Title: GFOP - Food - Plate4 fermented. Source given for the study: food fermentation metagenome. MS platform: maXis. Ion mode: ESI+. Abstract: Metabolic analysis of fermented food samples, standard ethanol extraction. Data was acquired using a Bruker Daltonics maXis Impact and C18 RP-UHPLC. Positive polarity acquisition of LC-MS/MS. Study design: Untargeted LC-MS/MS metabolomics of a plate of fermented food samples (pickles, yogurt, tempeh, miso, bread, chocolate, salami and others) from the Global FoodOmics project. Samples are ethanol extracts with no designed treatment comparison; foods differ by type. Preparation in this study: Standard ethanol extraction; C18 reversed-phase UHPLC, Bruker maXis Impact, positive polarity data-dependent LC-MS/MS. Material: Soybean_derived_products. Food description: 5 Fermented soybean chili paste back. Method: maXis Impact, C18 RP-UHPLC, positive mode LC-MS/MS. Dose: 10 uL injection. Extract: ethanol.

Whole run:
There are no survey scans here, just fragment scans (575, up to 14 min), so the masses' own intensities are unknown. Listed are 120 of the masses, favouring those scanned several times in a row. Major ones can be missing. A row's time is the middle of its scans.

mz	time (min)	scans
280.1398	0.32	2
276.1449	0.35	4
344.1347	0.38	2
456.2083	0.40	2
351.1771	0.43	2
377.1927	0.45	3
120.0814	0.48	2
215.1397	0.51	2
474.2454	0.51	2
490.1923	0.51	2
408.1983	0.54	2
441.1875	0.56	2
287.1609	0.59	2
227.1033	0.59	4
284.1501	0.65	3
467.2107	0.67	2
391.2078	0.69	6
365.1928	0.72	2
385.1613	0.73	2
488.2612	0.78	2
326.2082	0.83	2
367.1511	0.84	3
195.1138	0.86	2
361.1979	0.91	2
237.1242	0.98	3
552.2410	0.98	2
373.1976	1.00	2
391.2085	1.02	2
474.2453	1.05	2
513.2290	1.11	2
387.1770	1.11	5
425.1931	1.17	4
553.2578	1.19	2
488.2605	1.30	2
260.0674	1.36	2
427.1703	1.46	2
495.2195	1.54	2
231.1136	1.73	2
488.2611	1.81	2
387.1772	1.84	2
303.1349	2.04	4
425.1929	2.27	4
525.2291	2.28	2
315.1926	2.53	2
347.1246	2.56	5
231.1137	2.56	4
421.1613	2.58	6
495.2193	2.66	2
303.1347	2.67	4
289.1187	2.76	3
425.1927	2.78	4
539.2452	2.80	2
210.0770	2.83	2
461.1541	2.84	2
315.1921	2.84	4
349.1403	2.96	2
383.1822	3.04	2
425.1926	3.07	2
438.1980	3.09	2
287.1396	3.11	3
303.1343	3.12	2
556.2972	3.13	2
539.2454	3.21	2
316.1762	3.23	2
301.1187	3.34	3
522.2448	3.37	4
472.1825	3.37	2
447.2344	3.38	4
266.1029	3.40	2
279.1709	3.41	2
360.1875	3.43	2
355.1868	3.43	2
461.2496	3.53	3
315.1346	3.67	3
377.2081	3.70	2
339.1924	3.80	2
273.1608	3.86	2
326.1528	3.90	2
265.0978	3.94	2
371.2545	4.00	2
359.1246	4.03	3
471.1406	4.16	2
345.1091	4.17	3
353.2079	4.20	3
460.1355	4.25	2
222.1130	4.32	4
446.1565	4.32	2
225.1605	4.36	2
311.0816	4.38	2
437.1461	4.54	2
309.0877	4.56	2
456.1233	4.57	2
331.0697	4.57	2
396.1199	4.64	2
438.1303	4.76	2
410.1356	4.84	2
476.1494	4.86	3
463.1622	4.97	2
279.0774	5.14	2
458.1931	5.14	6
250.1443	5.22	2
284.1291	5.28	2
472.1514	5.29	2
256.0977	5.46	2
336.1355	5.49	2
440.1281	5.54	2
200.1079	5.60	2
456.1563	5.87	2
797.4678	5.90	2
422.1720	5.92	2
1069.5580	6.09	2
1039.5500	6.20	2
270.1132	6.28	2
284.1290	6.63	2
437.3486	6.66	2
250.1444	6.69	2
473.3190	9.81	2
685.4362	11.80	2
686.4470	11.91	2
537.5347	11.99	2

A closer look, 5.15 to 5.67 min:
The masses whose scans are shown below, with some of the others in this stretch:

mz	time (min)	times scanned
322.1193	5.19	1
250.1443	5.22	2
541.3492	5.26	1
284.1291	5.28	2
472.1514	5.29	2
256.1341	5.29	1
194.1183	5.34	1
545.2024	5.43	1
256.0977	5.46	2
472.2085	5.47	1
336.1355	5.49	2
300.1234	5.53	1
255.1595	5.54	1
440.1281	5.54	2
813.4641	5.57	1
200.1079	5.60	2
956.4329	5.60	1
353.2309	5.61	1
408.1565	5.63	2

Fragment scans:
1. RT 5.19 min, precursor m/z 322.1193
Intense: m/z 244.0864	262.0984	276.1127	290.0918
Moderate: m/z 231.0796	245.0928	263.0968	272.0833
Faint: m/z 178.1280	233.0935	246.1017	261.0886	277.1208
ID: C18H16N3O3+; most likely C18H15N3O3 as [M+H]+. No structure assigned.

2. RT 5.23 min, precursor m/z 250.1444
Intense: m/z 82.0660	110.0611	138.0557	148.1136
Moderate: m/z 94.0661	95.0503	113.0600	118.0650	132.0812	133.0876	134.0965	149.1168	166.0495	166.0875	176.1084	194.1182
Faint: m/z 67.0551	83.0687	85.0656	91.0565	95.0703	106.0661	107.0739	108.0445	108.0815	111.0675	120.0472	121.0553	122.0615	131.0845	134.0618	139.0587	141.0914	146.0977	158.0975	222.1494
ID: Composition C14H20NO3+; not identified further. Confidence 0.98.
Annotated peaks: m/z 67.0551 C5H7+ (C9H13NO3 lost) | m/z 82.0660 C5H8N+ (C9H12O3 lost) | m/z 85.0656 C5H9O+ (C9H11NO2 lost) | m/z 94.0661 C6H8N+ (C8H12O3 lost) | m/z 95.0503 C6H7O+ (C8H13NO2 lost) | m/z 106.0661 C7H8N+ (C7H12O3 lost) | m/z 108.0445 C6H6NO+ (C8H14O2 lost) | m/z 110.0611 C6H8NO+ (C8H12O2 lost) | m/z 113.0600 C6H9O2+ (C8H11NO lost) | m/z 118.0650 C8H8N+ (C6H12O3 lost) | m/z 122.0615 C7H8NO+ (C7H12O2 lost) | m/z 132.0812 C9H10N+ (C5H10O3 lost) | m/z 134.0965 C9H12N+ (C5H8O3 lost) | m/z 138.0557 C7H8NO2+ (C7H12O lost) | m/z 141.0914 C8H13O2+ (C6H7NO lost) | m/z 146.0977 C10H12N+ (C4H8O3 lost) | m/z 148.1136 C10H14N+ (C4H6O3 lost) | m/z 158.0975 C11H12N+ (C3H8O3 lost) | m/z 166.0875 C9H12NO2+ (C5H8O lost) | m/z 176.1084 C11H14NO+ (C3H6O2 lost) | m/z 194.1182 C11H16NO2+ (C3H4O lost) | m/z 222.1494 C13H20NO2+ (CO lost)

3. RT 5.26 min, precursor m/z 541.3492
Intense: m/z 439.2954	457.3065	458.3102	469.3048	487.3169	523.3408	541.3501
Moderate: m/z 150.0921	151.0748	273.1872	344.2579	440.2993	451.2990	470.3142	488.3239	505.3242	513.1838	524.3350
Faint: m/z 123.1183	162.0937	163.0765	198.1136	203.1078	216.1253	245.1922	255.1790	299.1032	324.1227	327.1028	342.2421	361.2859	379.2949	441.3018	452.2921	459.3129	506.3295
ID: C28H49N2O8+; most likely C28H48N2O8 as [M+H]+. No structure assigned. Confidence 0.74.
Annotated peaks: m/z 123.1183 C9H15+ | m/z 150.0921 C9H12NO+ | m/z 163.0765 C10H11O2+ | m/z 198.1136 C10H16NO3+ | m/z 203.1078 C13H15O2+ | m/z 273.1872 C18H25O2+ | m/z 361.2859 C22H37N2O2+ (C6H12O6 lost) | m/z 451.2990 C28H39N2O3+ | m/z 457.3065 C27H41N2O4+ | m/z 469.3048 C25H43NO7+• | m/z 470.3142 C25H44NO7+ (C3H5NO lost) | m/z 487.3169 C28H43N2O5+ (3 H2O lost) | m/z 488.3239 C25H46NO8+ (C3H3N lost) | m/z 523.3408 C28H47N2O7+ (H2O lost) | m/z 541.3501 C28H49N2O8+ (precursor)

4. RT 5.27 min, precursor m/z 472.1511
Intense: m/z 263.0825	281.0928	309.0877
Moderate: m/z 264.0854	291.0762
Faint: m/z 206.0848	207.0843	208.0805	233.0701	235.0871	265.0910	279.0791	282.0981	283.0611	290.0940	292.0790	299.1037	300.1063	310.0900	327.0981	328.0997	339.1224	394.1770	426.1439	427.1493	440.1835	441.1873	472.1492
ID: C26H22N3O6+; most likely C26H21N3O6 as [M+H]+. No structure assigned. Confidence 0.89.
Possible structures for C26H21N3O6 [M+H]+ (probability): O=C(NC(Cc1ccc(O)cc1)C(=O)O)c1cc2c([nH]c3ccccc32)c(-c2ccc(CO)o2)n1 (in silico) (0.21) | something else (0.79)
Annotated peaks: m/z 263.0825 C16H11N2O2+ | m/z 281.0928 C16H13N2O3+ (C10H9NO3 lost) | m/z 283.0611 C16H11O5+ (C10H11N3O lost) | m/z 291.0762 C14H13NO6+• | m/z 299.1037 C16H15N2O4+ (C10H7NO2 lost) | m/z 309.0877 C17H13N2O4+ (C9H9NO2 lost) | m/z 327.0981 C17H15N2O5+ (C9H7NO lost) | m/z 472.1492 C26H22N3O6+ (precursor)

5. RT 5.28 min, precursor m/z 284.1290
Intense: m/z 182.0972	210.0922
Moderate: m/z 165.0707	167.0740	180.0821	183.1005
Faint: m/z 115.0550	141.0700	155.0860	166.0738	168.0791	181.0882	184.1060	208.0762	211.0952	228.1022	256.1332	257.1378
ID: C17H18NO3+; most likely C17H17NO3 as [M+H]+. No structure assigned. Confidence 0.97.
Annotated peaks: m/z 115.0550 C9H7+ (C8H11NO3 lost) | m/z 165.0707 C13H9+ (C4H9NO3 lost) | m/z 167.0740 C12H9N+• | m/z 180.0821 C13H10N+ (C4H8O3 lost) | m/z 182.0972 C13H12N+ (C4H6O3 lost) | m/z 210.0922 C14H12NO+ (C3H6O2 lost) | m/z 256.1332 C16H18NO2+ (CO lost)

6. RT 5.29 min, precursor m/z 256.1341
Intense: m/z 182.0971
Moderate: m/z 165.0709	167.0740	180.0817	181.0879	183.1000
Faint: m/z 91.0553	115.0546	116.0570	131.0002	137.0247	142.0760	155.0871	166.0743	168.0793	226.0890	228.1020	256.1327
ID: C16H18NO2+; most likely C16H17NO2 as [M+H]+. No structure assigned. Confidence 0.93.
Annotated peaks: m/z 115.0546 C9H7+ (C7H11NO2 lost) | m/z 155.0871 C12H11+ (C4H7NO2 lost) | m/z 165.0709 C13H9+ (C3H9NO2 lost) | m/z 167.0740 C12H9N+• | m/z 180.0817 C13H10N+ (C3H8O2 lost) | m/z 182.0971 C13H12N+ (C3H6O2 lost) | m/z 228.1020 C14H14NO2+ (C2H4 lost) | m/z 256.1327 C16H18NO2+ (precursor)

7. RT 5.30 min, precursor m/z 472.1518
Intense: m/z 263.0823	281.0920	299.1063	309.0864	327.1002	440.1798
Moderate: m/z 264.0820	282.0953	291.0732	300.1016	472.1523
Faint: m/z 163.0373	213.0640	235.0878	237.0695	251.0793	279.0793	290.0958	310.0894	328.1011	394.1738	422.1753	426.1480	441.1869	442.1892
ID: C26H22N3O6+; most likely C26H21N3O6 as [M+H]+. No structure assigned. This scan alone may not settle the call. Confidence 0.84.
Possible structures for C26H21N3O6 [M+H]+ (probability): O=C(NC(Cc1ccc(O)cc1)C(=O)O)c1cc2c([nH]c3ccccc32)c(-c2ccc(CO)o2)n1 (in silico) (0.17) | something else (0.83)
Annotated peaks: m/z 263.0823 C16H11N2O2+ | m/z 281.0920 C16H13N2O3+ (C10H9NO3 lost) | m/z 299.1063 C19H13N3O+• | m/z 300.1016 C17H16O5+• | m/z 327.1002 C17H15N2O5+ (C9H7NO lost) | m/z 472.1523 C26H22N3O6+ (precursor)

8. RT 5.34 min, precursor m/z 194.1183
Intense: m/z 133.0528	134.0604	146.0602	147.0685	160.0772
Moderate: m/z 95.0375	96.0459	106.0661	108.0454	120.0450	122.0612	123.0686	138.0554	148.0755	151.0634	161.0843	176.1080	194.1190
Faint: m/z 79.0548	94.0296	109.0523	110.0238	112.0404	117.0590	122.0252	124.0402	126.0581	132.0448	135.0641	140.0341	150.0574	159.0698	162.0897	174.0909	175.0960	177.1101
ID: C11H16NO2+; most likely C11H15NO2 as [M+H]+. No structure assigned. Confidence 0.99.
Annotated peaks: m/z 95.0375 C5H5NO+• | m/z 106.0661 C7H8N+ (C4H8O2 lost) | m/z 108.0454 C6H6NO+ (C5H10O lost) | m/z 112.0404 C5H6NO2+ (C6H10 lost) | m/z 120.0450 C7H6NO+ (C4H10O lost) | m/z 122.0612 C7H8NO+ (C4H8O lost) | m/z 123.0686 C7H9NO+• | m/z 133.0528 C8H7NO+• | m/z 134.0604 C8H8NO+ (C3H8O lost) | m/z 138.0554 C7H8NO2+ (C4H8 lost) | m/z 146.0602 C9H8NO+ | m/z 147.0685 C9H9NO+• | m/z 148.0755 C9H10NO+ (C2H6O lost) | m/z 151.0634 C8H9NO2+• | m/z 160.0772 C10H10NO+ | m/z 161.0843 C10H11NO+• | m/z 176.1080 C11H14NO+ (H2O lost) | m/z 194.1190 C11H16NO2+ (precursor)

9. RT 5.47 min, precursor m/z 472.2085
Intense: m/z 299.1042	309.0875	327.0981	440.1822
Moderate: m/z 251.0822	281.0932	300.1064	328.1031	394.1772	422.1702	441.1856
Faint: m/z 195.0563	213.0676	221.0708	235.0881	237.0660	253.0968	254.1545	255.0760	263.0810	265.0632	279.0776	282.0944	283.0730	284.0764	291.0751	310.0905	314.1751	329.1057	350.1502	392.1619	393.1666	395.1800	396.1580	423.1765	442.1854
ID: C24H30N3O7+; most likely C24H29N3O7 as [M+H]+. No structure assigned. Confidence 0.89.
Annotated peaks: m/z 195.0563 C12H7N2O+ | m/z 213.0676 C12H9N2O2+ | m/z 237.0660 C14H9N2O2+ | m/z 251.0822 C15H11N2O2+ | m/z 279.0776 C16H11N2O3+ (C8H19NO4 lost) | m/z 281.0932 C16H13N2O3+ (C8H17NO4 lost) | m/z 283.0730 C15H11N2O4+ (C9H19NO3 lost) | m/z 299.1042 C16H15N2O4+ (C8H15NO3 lost) | m/z 309.0875 C17H13N2O4+ (C7H17NO3 lost) | m/z 327.0981 C17H15N2O5+ (C7H15NO2 lost) | m/z 392.1619 C22H22N3O4+ | m/z 394.1772 C22H24N3O4+ (C2H6O3 lost) | m/z 396.1580 C21H22N3O5+ (C3H8O2 lost) | m/z 440.1822 C23H26N3O6+ (CH4O lost)

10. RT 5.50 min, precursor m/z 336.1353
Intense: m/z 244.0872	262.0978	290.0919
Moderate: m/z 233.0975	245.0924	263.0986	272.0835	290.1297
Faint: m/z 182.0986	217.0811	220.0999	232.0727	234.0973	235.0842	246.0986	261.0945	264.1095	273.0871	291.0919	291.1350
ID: C19H18N3O3+; most likely C19H17N3O3 as [M+H]+. No structure assigned. Confidence 0.96.
Annotated peaks: m/z 233.0975 C17H13O+ (C2H5N3O2 lost) | m/z 244.0872 C16H10N3+ (C3H8O3 lost) | m/z 262.0978 C16H12N3O+ (C3H6O2 lost) | m/z 272.0835 C17H10N3O+ | m/z 290.1297 C18H16N3O+ (CH2O2 lost)

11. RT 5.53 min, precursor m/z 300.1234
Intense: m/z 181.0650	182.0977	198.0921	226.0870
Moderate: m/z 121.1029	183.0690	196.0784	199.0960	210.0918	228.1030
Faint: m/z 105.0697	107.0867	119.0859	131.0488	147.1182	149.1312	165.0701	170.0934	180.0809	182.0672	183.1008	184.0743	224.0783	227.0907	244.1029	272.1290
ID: Best ion formula, uncertain: C17H18NO4+. Confidence 0.88.
Annotated peaks: m/z 107.0867 C8H11+ (C9H7NO4 lost) | m/z 119.0859 C9H11+ (C8H7NO4 lost) | m/z 131.0488 C9H7O+ (C8H11NO3 lost) | m/z 147.1182 C11H15+ (C6H3NO4 lost) | m/z 165.0701 C13H9+ (C4H9NO4 lost) | m/z 180.0809 C13H10N+ (C4H8O4 lost) | m/z 181.0650 C13H9O+ (C4H9NO3 lost) | m/z 182.0977 C13H12N+ (C4H6O4 lost) | m/z 183.0690 C12H9NO+• | m/z 198.0921 C13H12NO+ (C4H6O3 lost) | m/z 210.0918 C14H12NO+ (C3H6O3 lost) | m/z 226.0870 C14H12NO2+ (C3H6O2 lost) | m/z 228.1030 C14H14NO2+ (C3H4O2 lost) | m/z 272.1290 C16H18NO3+ (CO lost)

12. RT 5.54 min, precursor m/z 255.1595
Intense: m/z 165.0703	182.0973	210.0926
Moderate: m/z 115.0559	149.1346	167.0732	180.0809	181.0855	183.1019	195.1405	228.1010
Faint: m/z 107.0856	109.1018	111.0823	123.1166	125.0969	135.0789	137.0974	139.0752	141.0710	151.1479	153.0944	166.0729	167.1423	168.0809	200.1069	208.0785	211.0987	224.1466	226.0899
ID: Best ion formula, uncertain: C14H23O4+. Another ion of the same compound would help confirm this. Some main peaks are unassigned, so the spectrum may be mixed.

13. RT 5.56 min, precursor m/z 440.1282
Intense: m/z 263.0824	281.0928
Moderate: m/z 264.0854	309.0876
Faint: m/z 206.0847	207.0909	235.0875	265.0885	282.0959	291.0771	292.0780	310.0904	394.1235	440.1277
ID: C22H22N3O5S+; most likely C22H21N3O5S as [M+H]+. No structure assigned. Confidence 0.99.
Possible structures for C22H21N3O5S [M+H]+ (probability): CSCCC(NC(=O)c1cc2c([nH]c3ccccc32)c(-c2ccc(CO)o2)n1)C(=O)O (in silico) (0.22) | something else (0.78)
Annotated peaks: m/z 263.0824 C16H11N2O2+ (C6H11NO3S lost) | m/z 281.0928 C16H13N2O3+ (C6H9NO2S lost) | m/z 291.0771 C17H11N2O3+ (C5H11NO2S lost) | m/z 309.0876 C17H13N2O4+ (C5H9NOS lost) | m/z 440.1277 C22H22N3O5S+ (precursor)

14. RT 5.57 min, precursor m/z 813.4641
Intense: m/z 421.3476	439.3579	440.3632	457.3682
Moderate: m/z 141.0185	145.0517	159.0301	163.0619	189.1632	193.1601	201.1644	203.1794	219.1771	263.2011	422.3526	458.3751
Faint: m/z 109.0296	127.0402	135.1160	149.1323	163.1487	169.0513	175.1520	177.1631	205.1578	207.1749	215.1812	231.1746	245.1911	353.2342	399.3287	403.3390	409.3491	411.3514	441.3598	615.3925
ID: [M+H]+ of C42H68O15; a weak lead is Kudzusaponin SA1, CC1(C)CC2C3=CCC4C5(C)CCC(OC6OC(C(=O)O)C(O)C(O)C6OC6OC(CO)C(O)C(O)C6O)C(C)(CO)C5CCC4(C)C3(C)CCC2(C)C(O)C1O or something close to it. Confidence 0.52.
Possible structures for C42H68O15 [M+H]+ (probability): Kudzusaponin SA1, CC1(C)CC2C3=CCC4C5(C)CCC(OC6OC(C(=O)O)C(O)C(O)C6OC6OC(CO)C(O)C(O)C6O)C(C)(CO)C5CCC4(C)C3(C)CCC2(C)C(O)C1O (0.35) | CC1(CO)CCC2(CO)C(O)CC3(C)C(=CCC4C5(C)CCC(OC6OC(C(=O)O)C(O)C(OC7OC(CO)C(O)C(O)C7O)C6O)C(C)(C)C5CCC43C)C2C1 (0.04) | CC1(CO)CC(O)C2(C)CCC3(C)C(=CCC4C5(C)CCC(OC6OC(C(=O)O)C(O)C(O)C6OC6OC(CO)C(O)C(O)C6O)C(C)(CO)C5CCC43C)C2C1 (0.04) | something else (0.57)
Annotated peaks: m/z 109.0296 C6H5O2+ | m/z 127.0402 C6H7O3+ | m/z 141.0185 C6H5O4+ | m/z 149.1323 C11H17+ | m/z 159.0301 C6H7O5+ | m/z 163.1487 C12H19+ | m/z 193.1601 C13H21O+ | m/z 201.1644 C15H21+ | m/z 203.1794 C15H23+ | m/z 207.1749 C14H23O+ | m/z 215.1812 C16H23+ | m/z 231.1746 C16H23O+ | m/z 245.1911 C17H25O+ | m/z 263.2011 C17H27O2+ | m/z 353.2342 C20H33O5+ | m/z 399.3287 C27H43O2+ | m/z 403.3390 C30H43+ | m/z 409.3491 C29H45O+ | m/z 421.3476 C30H45O+ | m/z 439.3579 C30H47O2+ | m/z 457.3682 C30H49O3+ | m/z 615.3925 C36H55O8+ (C6H14O7 lost)

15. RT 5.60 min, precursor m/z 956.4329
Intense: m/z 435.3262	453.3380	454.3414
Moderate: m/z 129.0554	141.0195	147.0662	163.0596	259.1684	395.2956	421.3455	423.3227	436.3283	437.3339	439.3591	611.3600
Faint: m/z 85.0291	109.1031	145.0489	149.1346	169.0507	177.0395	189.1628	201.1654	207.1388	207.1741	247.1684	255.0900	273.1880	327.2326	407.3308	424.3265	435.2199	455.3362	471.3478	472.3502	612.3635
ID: Low-mass fragments fit 141.0195 C6H5O4+, 129.0554 C6H9O3+, 85.0291 C4H5O2+.

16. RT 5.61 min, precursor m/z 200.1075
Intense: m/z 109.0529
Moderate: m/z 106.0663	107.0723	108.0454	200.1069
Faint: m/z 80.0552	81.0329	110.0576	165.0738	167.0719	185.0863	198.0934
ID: [M+H]+ of C13H13NO; a weak lead is 3-(4-methylanilino)phenol, Cc1ccc(Nc2cccc(O)c2)cc1 or something close to it. Confidence 0.51. Class: Benzene and substituted derivatives.
Annotated peaks: m/z 106.0663 C7H8N+ (C6H6O lost) | m/z 108.0454 C6H6NO+ (C7H8 lost) | m/z 109.0529 C6H7NO+• | m/z 200.1069 C13H14NO+ (precursor)

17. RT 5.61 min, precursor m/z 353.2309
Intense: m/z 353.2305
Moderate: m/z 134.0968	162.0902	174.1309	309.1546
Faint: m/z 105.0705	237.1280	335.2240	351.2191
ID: Low-mass fragments fit 134.0968 C9H12N+, 105.0705 C8H9+.

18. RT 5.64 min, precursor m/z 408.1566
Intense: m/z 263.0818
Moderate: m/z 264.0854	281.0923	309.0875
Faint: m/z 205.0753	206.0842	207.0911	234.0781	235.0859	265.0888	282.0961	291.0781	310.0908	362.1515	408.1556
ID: C22H22N3O5+; most likely C22H21N3O5 as [M+H]+. No structure assigned. Confidence 0.93.
Possible structures for C22H21N3O5 [M+H]+ (probability): CC(C)C(NC(=O)c1cc2c([nH]c3ccccc32)c(-c2ccc(CO)o2)n1)C(=O)O (in silico) (0.23) | something else (0.77)
Annotated peaks: m/z 263.0818 C16H11N2O2+ (C6H11NO3 lost) | m/z 281.0923 C16H13N2O3+ (C6H9NO2 lost) | m/z 291.0781 C17H11N2O3+ (C5H11NO2 lost) | m/z 309.0875 C17H13N2O4+ (C5H9NO lost) | m/z 408.1556 C22H22N3O5+ (precursor)

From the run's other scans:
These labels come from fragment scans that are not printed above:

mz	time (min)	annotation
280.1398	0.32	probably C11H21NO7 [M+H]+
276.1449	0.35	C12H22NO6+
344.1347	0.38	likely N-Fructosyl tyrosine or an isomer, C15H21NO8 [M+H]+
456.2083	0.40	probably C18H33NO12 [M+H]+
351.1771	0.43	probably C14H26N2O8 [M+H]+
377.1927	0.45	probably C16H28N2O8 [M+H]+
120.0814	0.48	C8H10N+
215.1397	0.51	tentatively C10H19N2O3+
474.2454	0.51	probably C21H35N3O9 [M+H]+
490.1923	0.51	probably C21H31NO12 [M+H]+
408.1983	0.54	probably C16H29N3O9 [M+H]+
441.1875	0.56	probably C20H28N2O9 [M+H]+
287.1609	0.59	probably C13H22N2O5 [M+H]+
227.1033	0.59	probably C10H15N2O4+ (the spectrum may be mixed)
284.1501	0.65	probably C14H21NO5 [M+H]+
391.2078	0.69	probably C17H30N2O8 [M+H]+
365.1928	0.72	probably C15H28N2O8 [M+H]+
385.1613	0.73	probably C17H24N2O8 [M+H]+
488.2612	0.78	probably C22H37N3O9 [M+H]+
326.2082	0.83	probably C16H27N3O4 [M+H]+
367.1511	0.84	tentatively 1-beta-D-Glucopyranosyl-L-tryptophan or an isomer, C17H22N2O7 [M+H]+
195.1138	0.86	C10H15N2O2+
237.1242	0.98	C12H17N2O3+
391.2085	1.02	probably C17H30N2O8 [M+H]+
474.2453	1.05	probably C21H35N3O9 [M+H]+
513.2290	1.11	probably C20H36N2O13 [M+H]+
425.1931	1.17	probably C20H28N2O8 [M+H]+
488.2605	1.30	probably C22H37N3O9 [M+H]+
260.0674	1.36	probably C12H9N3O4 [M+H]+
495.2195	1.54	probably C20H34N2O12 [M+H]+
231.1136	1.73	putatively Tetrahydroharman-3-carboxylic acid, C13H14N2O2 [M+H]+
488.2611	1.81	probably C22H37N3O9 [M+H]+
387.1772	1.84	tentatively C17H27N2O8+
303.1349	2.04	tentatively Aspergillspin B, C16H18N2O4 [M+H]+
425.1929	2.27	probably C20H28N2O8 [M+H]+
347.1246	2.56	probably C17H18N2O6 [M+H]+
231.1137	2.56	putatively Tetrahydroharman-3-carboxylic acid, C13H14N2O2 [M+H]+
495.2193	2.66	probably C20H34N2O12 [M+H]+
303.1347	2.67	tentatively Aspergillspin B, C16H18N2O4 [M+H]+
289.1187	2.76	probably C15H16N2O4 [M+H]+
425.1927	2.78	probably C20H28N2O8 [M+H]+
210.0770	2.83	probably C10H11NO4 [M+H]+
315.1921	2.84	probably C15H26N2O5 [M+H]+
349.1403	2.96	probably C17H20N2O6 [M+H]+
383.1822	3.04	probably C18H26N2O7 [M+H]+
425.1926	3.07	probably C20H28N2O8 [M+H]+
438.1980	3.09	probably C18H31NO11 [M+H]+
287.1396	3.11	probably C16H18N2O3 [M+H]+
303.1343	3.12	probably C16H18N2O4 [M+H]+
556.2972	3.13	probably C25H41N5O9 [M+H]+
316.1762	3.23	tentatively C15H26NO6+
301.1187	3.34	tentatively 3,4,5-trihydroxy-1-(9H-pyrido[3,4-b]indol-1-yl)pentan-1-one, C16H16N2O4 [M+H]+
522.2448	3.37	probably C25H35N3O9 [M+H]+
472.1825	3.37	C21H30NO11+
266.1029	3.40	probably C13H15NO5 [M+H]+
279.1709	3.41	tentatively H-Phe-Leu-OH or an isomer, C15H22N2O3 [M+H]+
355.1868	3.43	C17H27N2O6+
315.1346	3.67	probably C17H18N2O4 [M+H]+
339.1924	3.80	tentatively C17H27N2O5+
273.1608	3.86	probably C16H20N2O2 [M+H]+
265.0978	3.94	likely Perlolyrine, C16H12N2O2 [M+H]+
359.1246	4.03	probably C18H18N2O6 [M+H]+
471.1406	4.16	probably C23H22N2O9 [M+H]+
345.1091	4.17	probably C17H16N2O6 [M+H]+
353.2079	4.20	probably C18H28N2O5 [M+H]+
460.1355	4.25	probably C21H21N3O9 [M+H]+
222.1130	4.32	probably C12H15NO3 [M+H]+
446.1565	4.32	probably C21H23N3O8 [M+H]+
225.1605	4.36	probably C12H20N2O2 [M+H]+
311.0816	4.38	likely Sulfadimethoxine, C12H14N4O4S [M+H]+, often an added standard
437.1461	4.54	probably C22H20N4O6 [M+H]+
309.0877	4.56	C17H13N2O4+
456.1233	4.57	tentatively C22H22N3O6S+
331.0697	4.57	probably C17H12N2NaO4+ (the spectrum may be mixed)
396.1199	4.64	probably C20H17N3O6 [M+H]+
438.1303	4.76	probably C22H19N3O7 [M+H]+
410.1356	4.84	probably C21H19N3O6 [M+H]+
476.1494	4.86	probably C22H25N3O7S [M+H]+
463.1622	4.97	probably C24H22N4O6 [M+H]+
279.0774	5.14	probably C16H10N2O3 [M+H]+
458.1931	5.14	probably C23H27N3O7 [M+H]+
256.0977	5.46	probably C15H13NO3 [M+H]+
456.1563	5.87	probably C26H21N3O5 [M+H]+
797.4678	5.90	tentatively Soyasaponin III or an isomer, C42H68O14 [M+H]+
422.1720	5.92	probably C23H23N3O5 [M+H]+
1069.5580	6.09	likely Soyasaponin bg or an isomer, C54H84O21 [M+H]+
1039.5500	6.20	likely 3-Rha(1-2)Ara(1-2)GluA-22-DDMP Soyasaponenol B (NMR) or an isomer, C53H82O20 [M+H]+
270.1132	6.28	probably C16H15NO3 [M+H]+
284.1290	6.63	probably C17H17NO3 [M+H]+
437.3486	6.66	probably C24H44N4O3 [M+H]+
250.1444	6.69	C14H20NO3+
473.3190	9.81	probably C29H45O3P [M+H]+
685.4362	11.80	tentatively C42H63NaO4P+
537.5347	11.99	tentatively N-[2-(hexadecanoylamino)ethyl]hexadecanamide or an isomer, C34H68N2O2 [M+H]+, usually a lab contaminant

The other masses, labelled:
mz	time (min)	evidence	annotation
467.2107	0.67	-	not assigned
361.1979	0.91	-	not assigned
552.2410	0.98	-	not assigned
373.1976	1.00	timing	probably [M+H-H2O]+ of the molecule that gives 391.2085 (C17H30N2O8)
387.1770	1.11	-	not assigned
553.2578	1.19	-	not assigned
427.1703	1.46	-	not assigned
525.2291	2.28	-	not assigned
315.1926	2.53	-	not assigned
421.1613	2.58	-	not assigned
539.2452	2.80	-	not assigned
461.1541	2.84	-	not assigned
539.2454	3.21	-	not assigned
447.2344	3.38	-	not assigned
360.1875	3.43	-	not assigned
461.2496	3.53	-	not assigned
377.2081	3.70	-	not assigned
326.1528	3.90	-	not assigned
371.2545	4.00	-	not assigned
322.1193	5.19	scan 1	probably C18H15N3O3 [M+H]+
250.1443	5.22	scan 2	C14H20NO3+
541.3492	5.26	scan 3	probably C28H48N2O8 [M+H]+
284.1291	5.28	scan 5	probably C17H17NO3 [M+H]+
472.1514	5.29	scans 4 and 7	probably C26H21N3O6 [M+H]+
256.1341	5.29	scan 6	probably C16H17NO2 [M+H]+
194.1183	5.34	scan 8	probably C11H15NO2 [M+H]+
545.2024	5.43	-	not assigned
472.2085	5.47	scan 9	probably C24H29N3O7 [M+H]+
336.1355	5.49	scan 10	probably C19H17N3O3 [M+H]+
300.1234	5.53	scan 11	tentatively C17H18NO4+
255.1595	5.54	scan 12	tentatively C14H23O4+ (the spectrum may be mixed)
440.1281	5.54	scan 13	probably C22H21N3O5S [M+H]+
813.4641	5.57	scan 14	tentatively Kudzusaponin SA1 or an isomer, C42H68O15 [M+H]+
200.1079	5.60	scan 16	tentatively 3-(4-methylanilino)phenol or an isomer, C13H13NO [M+H]+
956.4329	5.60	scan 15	not assigned
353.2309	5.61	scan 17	not assigned
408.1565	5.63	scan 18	probably C22H21N3O5 [M+H]+
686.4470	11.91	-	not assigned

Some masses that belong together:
- At 1.02 min, 2 masses probably come from one molecule, C17H30N2O8: 391.2085 [M+H]+ and 373.1976 [M+H-H2O]+.